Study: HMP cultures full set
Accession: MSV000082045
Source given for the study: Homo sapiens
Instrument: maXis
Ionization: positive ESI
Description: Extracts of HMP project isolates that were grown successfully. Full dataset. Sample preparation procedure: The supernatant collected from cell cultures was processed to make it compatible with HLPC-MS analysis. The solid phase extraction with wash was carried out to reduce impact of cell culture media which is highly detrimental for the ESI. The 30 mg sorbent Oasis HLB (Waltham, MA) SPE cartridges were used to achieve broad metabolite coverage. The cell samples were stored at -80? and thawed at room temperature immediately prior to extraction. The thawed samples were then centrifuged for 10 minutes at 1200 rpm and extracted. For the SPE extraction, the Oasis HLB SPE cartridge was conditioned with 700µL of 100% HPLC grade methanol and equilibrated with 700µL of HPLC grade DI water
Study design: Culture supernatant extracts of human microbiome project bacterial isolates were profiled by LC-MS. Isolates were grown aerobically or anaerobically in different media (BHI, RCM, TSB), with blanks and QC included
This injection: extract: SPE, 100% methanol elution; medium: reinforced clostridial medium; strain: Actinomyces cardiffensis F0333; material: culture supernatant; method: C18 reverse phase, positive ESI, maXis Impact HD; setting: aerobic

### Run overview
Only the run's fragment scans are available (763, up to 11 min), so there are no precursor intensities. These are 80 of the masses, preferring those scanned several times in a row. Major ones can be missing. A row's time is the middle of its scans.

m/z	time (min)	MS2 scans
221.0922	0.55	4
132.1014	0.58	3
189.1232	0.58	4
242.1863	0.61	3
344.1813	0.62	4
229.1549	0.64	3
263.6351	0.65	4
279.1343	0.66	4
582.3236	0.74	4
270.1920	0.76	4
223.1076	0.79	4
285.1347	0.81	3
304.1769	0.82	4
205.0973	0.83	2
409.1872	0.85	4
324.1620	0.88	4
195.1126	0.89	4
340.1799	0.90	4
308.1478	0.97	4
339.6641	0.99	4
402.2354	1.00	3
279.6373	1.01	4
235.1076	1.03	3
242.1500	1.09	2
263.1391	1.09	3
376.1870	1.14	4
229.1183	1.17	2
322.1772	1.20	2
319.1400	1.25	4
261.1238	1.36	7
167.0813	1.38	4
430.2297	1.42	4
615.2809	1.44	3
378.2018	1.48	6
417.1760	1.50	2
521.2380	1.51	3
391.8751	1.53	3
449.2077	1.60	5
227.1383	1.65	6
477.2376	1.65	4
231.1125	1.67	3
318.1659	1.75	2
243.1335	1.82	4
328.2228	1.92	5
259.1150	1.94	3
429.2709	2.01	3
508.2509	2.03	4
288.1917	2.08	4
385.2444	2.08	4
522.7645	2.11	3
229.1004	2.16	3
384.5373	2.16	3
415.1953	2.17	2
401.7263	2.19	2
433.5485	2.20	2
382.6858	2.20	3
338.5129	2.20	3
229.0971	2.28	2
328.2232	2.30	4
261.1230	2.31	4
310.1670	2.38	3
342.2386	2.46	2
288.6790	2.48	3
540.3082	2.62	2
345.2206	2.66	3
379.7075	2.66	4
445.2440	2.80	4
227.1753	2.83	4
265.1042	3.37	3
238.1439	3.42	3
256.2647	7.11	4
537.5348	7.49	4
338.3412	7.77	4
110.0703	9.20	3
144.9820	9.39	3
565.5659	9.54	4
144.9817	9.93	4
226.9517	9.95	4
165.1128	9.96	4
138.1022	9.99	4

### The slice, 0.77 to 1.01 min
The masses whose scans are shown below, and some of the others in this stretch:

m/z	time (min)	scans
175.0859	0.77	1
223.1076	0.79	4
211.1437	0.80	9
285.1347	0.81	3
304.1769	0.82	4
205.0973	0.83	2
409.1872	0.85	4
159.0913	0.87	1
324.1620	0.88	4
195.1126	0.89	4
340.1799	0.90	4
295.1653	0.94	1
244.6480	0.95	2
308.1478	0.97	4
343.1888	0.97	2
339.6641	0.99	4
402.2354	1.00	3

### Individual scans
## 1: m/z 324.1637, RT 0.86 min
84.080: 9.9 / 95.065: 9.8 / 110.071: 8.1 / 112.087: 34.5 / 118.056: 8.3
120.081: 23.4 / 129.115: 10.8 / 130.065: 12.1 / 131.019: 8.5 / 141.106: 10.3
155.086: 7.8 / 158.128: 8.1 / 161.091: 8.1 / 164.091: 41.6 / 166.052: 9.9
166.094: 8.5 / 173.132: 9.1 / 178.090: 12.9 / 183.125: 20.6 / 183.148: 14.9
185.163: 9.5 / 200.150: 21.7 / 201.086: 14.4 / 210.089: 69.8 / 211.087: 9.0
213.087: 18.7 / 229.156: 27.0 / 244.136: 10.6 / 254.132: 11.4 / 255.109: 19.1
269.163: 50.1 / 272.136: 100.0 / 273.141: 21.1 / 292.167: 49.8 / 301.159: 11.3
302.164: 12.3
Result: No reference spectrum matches. Formula: undetermined. Low-mass fragments fit 173.132 C13H17+, 130.065 C9H8N+, 84.080 C5H10N+.

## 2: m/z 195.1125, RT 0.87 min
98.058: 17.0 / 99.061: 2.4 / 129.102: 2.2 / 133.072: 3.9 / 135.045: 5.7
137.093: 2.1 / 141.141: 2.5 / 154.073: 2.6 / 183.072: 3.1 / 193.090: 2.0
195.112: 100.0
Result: Composition C10H15N2O2+; not identified further. A better scan would help confirm this.

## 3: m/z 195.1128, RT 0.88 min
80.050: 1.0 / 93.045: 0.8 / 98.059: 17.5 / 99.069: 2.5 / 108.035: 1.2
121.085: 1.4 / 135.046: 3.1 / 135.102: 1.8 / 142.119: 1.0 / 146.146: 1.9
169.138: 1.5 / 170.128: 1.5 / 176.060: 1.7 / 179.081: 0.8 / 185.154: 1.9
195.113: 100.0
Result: Tentative composition C10H15N2O2+. Confidence 0.84.
Peak assignments:
  m/z 80.050 C5H6N+
  m/z 93.045 C5H5N2+
  m/z 98.059 C5H8NO+ (loss of C5H7NO)
  m/z 179.081 C9H11N2O2+ (loss of CH4)
  m/z 195.113 C10H15N2O2+ precursor

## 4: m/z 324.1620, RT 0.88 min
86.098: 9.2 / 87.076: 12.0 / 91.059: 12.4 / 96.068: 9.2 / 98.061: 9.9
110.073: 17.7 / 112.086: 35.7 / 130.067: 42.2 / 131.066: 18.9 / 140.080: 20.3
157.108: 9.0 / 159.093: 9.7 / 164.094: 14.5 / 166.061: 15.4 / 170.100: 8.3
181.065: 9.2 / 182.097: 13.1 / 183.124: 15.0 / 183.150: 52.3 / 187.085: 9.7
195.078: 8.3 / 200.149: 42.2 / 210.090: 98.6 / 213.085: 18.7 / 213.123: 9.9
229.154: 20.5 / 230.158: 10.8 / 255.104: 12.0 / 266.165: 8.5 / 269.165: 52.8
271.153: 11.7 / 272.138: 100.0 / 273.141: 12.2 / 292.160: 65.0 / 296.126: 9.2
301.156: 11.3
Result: Tentative composition C20H22NO3+. A better scan would help confirm this. Much of the strong signal is not assigned to this ion.

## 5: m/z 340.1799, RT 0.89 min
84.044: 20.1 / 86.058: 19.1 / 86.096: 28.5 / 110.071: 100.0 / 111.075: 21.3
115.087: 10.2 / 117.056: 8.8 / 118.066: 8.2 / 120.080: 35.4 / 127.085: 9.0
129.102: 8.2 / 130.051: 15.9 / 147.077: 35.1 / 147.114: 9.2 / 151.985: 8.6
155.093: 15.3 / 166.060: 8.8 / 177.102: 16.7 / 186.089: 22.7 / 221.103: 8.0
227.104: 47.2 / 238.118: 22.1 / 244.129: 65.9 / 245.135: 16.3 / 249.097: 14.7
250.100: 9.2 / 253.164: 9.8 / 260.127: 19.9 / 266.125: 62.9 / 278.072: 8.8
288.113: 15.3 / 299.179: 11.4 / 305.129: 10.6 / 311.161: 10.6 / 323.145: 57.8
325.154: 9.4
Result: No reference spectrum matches. Formula: undetermined. Low-mass fragments fit 115.087 C5H11N2O+, 86.096 C5H12N+, 86.058 C4H8NO+, 84.044 C4H6NO+. Commonly read as 86.096 (leucine or isoleucine immonium), 84.044 (glutamate or glutamine fragment), though other structures fit.

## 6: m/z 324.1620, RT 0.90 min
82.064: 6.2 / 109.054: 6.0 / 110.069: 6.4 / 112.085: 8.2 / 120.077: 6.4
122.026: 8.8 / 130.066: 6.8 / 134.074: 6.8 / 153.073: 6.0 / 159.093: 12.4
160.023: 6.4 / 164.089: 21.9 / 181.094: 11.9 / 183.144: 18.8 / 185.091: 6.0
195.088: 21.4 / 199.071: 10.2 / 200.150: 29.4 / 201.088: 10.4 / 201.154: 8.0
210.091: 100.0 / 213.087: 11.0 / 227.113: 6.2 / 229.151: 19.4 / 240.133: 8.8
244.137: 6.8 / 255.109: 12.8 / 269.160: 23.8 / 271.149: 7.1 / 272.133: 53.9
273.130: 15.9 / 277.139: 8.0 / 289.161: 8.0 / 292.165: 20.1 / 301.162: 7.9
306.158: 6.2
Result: Tentative composition C20H22NO3+. A better scan would help confirm this. Much of the strong signal is not assigned to this ion.

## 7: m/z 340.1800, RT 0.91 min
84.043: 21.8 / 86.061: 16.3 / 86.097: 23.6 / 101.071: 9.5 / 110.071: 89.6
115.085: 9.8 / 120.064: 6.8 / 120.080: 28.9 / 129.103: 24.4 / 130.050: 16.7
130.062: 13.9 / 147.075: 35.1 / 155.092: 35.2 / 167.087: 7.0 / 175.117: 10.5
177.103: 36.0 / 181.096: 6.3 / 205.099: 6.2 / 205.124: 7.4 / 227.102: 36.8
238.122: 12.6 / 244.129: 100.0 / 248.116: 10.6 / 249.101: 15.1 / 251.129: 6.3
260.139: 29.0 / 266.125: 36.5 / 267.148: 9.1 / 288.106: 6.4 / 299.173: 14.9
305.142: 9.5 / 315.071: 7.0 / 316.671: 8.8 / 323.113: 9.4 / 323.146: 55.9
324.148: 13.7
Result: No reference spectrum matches. Formula: undetermined. Low-mass fragments fit 147.075 C5H11N2O3+, 120.064 C4H10NO3+, 101.071 C4H9N2O+, 86.097 C5H12N+, 86.061 C4H8NO+. Commonly read as 86.097 (leucine or isoleucine immonium), though other structures fit.

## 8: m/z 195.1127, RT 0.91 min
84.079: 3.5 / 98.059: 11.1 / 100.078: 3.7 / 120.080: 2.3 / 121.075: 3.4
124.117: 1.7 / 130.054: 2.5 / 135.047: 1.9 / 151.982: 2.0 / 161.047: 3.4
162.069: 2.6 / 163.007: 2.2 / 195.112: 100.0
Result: Tentative composition C10H15N2O2+. Confidence 0.83.
Peak assignments:
  m/z 84.079 C5H10N+
  m/z 98.059 C5H8NO+ (loss of C5H7NO)
  m/z 121.075 C7H9N2+ (loss of C3H6O2)
  m/z 195.112 C10H15N2O2+ precursor

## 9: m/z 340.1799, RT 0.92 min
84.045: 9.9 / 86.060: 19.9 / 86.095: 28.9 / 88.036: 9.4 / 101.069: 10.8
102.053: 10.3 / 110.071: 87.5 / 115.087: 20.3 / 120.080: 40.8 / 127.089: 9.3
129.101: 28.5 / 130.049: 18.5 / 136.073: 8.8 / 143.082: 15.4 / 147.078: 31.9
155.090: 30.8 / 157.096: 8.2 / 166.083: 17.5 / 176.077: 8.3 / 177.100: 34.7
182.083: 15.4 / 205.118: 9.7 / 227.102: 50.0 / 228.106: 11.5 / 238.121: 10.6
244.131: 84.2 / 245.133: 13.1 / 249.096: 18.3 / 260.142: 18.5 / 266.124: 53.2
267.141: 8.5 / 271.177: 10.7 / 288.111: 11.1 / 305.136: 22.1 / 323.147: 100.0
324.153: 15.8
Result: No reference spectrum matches. Formula: undetermined. Low-mass fragments fit 130.049 C5H8NO3+, 115.087 C5H11N2O+, 102.053 C4H8NO2+, 86.095 C5H12N+, 86.060 C4H8NO+, 84.045 C4H6NO+. Commonly read as 86.095 (leucine or isoleucine immonium), though other structures fit.

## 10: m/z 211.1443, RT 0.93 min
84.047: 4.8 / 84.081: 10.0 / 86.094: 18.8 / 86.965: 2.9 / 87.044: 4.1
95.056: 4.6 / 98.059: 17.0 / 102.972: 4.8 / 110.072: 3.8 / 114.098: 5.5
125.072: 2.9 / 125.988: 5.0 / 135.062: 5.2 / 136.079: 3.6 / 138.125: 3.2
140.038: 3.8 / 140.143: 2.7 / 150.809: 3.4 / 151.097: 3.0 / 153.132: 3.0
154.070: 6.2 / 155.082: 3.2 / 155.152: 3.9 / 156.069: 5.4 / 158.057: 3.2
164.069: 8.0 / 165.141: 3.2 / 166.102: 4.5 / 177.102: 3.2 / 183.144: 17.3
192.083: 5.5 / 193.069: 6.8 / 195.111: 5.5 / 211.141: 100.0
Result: Tentative composition C11H19N2O2+.

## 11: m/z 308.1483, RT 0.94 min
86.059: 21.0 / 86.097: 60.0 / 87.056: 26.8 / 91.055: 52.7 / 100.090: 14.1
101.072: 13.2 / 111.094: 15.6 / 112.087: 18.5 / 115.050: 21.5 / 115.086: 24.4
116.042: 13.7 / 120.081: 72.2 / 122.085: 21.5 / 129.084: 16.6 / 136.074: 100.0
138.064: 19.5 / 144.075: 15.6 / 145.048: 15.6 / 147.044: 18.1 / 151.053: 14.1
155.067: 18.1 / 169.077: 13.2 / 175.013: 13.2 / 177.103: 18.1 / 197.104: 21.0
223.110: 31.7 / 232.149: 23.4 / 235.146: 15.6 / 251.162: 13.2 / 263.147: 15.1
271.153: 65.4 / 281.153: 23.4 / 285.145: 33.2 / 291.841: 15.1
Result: Composition C16H22NO5+; not identified further. A better scan would help confirm this. Much of the strong signal is not assigned to this ion.

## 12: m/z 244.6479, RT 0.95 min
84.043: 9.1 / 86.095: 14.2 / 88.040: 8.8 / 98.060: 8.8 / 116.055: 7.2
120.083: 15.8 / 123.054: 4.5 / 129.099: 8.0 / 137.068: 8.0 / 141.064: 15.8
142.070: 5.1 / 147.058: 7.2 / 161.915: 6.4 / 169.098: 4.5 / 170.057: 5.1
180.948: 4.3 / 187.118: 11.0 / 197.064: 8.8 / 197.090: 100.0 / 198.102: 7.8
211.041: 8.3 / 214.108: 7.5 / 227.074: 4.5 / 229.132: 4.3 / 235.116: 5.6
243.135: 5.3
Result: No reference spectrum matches. Formula: undetermined.

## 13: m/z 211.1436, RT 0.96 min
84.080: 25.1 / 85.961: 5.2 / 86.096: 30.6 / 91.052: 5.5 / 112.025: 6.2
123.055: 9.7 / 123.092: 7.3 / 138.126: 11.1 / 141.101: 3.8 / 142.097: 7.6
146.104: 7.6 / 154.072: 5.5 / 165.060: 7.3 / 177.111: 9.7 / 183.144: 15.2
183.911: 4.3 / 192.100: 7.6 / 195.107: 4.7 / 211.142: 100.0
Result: C11H19N2O2+; most likely C11H18N2O2 as [M+H]+. No structure assigned. Confidence 0.87. Likely class: Carboxylic acids and derivatives.
Peak assignments:
  m/z 84.080 C5H10N+
  m/z 86.096 C5H12N+
  m/z 112.025 C4H4N2O2+•
  m/z 123.055 C6H7N2O+ (loss of C5H12O)
  m/z 123.092 C7H11N2+ (loss of C4H8O2)
  m/z 138.126 C9H16N+ (loss of C2H3NO2)
  m/z 141.101 C7H13N2O+ (loss of C4H6O)
  m/z 154.072 C7H10N2O2+•
  m/z 211.142 C11H19N2O2+ precursor

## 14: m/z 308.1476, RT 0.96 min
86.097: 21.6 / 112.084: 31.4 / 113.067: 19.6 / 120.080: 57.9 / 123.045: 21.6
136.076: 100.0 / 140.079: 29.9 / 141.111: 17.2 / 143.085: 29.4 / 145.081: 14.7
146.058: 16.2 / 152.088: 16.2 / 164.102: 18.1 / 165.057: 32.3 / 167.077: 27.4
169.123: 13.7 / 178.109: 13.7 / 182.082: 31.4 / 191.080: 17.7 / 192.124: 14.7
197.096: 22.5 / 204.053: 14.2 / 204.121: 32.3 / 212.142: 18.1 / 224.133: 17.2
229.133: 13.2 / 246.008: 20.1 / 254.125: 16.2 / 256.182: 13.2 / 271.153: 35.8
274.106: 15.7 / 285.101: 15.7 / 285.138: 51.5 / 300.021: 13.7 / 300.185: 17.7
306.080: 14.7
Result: Tentative composition C16H22NO5+. A better scan would help confirm this.

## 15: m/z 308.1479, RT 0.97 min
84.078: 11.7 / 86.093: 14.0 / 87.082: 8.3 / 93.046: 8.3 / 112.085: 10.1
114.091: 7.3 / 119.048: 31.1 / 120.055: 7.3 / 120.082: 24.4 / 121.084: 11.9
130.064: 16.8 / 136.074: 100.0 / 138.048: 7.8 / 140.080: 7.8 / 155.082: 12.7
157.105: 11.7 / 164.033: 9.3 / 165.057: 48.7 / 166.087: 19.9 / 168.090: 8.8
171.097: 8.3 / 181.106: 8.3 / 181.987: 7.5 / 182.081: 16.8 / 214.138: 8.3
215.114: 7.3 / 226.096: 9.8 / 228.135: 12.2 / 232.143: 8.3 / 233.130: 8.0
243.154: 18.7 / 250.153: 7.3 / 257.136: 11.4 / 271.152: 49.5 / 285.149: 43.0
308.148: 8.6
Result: C16H22NO5+; most likely C16H21NO5 as [M+H]+. No structure assigned. Confidence 0.72.
Structure candidates for C16H21NO5 [M+H]+, most likely first:
  3-(4-hydroxyphenyl)-2-(3-oxoheptanoylamino)propanoic acid, CCCCC(=O)CC(=O)NC(Cc1ccc(O)cc1)C(=O)O 0.14
  something else 0.86
Peak assignments:
  m/z 114.091 C6H12NO+
  m/z 119.048 C8H7O+
  m/z 130.064 C9H8N+
  m/z 136.074 C8H10NO+
  m/z 164.033 C8H6NO3+
  m/z 165.057 C12H7N+•
  m/z 181.106 C7H17O5+
  m/z 182.081 C9H12NO3+
  m/z 308.148 C16H22NO5+ precursor

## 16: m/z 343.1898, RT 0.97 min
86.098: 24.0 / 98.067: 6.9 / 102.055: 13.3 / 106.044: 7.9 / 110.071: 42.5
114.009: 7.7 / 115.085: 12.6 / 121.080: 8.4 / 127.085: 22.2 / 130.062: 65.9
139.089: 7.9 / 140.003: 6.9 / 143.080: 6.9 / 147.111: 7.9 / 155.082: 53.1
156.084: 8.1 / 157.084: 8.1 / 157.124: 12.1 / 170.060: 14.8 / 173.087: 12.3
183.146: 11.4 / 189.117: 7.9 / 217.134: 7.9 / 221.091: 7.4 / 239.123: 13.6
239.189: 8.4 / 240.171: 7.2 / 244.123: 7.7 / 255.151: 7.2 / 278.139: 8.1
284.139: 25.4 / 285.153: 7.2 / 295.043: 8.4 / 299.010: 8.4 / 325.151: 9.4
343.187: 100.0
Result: C17H23N6O2+; most likely C17H22N6O2 as [M+H]+. No structure assigned. A better scan would help confirm this. Confidence 0.77.
Structure candidates for C17H22N6O2 [M+H]+, most likely first:
  NC(N)=NCCCC1NC(=O)C(Cc2c[nH]c3ccccc23)NC1=O 0.44
  something else 0.56
Peak assignments:
  m/z 102.055 C4H8NO2+
  m/z 110.071 C5H8N3+
  m/z 115.085 C5H11N2O+
  m/z 127.085 C6H11N2O+
  m/z 143.080 C6H11N2O2+
  m/z 147.111 C6H15N2O2+
  m/z 155.082 C7H11N2O2+
  m/z 170.060 C11H8NO+
  m/z 217.134 C13H17N2O+
  m/z 221.091 C9H11N5O2+•
  m/z 239.123 C9H15N6O2+
  m/z 278.139 C16H16N5+
  m/z 284.139 C16H18N3O2+ (loss of CH5N3)
  m/z 325.151 C17H19N5O2+•
  m/z 343.187 C17H23N6O2+ precursor

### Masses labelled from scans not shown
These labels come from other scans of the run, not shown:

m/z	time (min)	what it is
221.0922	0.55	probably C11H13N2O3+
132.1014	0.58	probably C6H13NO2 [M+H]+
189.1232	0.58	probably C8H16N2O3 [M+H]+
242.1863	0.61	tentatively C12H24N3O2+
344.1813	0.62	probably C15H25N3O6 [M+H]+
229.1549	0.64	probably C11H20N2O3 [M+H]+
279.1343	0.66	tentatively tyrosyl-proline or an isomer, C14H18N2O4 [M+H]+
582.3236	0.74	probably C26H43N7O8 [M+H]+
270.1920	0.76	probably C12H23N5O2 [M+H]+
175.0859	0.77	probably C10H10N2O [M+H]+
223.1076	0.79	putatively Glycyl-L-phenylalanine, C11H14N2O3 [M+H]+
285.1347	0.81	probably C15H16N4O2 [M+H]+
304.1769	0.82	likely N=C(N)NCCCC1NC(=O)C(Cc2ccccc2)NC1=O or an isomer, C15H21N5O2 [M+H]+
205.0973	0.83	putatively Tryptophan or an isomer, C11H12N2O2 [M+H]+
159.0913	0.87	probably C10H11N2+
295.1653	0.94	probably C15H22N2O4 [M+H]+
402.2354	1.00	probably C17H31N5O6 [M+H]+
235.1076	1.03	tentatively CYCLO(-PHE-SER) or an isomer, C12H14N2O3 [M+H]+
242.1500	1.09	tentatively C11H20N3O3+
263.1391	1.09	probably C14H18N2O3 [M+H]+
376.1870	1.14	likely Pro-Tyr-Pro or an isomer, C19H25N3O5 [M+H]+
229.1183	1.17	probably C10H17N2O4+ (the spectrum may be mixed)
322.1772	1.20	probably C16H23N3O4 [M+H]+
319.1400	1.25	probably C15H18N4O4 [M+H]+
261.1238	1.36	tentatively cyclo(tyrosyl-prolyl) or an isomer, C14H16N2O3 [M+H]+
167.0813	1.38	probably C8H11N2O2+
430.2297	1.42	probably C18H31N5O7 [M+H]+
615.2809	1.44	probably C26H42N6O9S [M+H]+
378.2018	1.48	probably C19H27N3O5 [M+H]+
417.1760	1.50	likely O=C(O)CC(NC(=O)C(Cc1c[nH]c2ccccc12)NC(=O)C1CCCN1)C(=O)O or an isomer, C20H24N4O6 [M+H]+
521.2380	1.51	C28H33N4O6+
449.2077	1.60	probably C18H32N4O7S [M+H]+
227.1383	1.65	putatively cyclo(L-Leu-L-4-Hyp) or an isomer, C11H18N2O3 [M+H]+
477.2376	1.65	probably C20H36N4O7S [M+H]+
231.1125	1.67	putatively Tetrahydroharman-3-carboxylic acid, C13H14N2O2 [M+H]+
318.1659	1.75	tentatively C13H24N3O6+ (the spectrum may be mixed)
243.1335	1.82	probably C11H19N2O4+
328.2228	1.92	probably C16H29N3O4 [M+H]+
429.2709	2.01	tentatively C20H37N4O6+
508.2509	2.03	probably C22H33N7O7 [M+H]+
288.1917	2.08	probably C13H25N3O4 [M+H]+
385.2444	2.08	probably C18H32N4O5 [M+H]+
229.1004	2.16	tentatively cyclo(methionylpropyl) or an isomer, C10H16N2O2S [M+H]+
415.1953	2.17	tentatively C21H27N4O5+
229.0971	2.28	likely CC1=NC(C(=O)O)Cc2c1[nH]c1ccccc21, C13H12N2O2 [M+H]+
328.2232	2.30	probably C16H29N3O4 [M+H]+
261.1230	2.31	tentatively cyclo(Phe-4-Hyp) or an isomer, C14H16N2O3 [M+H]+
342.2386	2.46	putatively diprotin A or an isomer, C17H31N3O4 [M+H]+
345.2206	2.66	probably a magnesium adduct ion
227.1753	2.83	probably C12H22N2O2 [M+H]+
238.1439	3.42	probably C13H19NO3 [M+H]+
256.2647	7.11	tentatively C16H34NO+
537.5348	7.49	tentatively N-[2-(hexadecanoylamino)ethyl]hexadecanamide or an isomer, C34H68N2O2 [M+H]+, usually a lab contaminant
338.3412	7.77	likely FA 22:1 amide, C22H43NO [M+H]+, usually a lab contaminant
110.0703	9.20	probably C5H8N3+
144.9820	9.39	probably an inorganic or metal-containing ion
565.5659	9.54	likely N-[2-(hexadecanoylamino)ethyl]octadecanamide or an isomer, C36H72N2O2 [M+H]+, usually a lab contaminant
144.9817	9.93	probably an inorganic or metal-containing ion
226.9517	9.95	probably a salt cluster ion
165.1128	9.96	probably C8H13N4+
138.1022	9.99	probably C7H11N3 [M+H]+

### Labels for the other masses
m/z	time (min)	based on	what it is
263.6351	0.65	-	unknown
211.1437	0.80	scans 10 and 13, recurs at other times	probably C11H18N2O2 [M+H]+ (perhaps background, or a peak's tail)
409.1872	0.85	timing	probably [2M+H]+ of the molecule that gives 205.0973 (putatively Tryptophan or an isomer)
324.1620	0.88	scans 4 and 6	tentatively C20H22NO3+ (the spectrum may be mixed)
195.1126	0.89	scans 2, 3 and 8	probably C10H15N2O2+
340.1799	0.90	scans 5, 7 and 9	unknown
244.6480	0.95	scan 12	unknown
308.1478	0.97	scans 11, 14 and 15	probably C16H21NO5 [M+H]+
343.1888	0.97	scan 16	probably C17H22N6O2 [M+H]+
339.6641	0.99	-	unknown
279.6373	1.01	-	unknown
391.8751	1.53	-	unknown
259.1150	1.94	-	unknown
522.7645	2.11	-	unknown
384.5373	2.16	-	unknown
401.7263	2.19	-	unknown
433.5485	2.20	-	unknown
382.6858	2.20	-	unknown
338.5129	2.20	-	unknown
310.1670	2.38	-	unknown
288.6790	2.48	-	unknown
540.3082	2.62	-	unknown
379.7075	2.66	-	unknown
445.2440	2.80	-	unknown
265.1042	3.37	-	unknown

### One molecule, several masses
- At 0.83 min, 2 masses probably come from one molecule, putatively Tryptophan or an isomer (C11H12N2O2): 205.0973 [M+H]+ and 409.1872 [2M+H]+.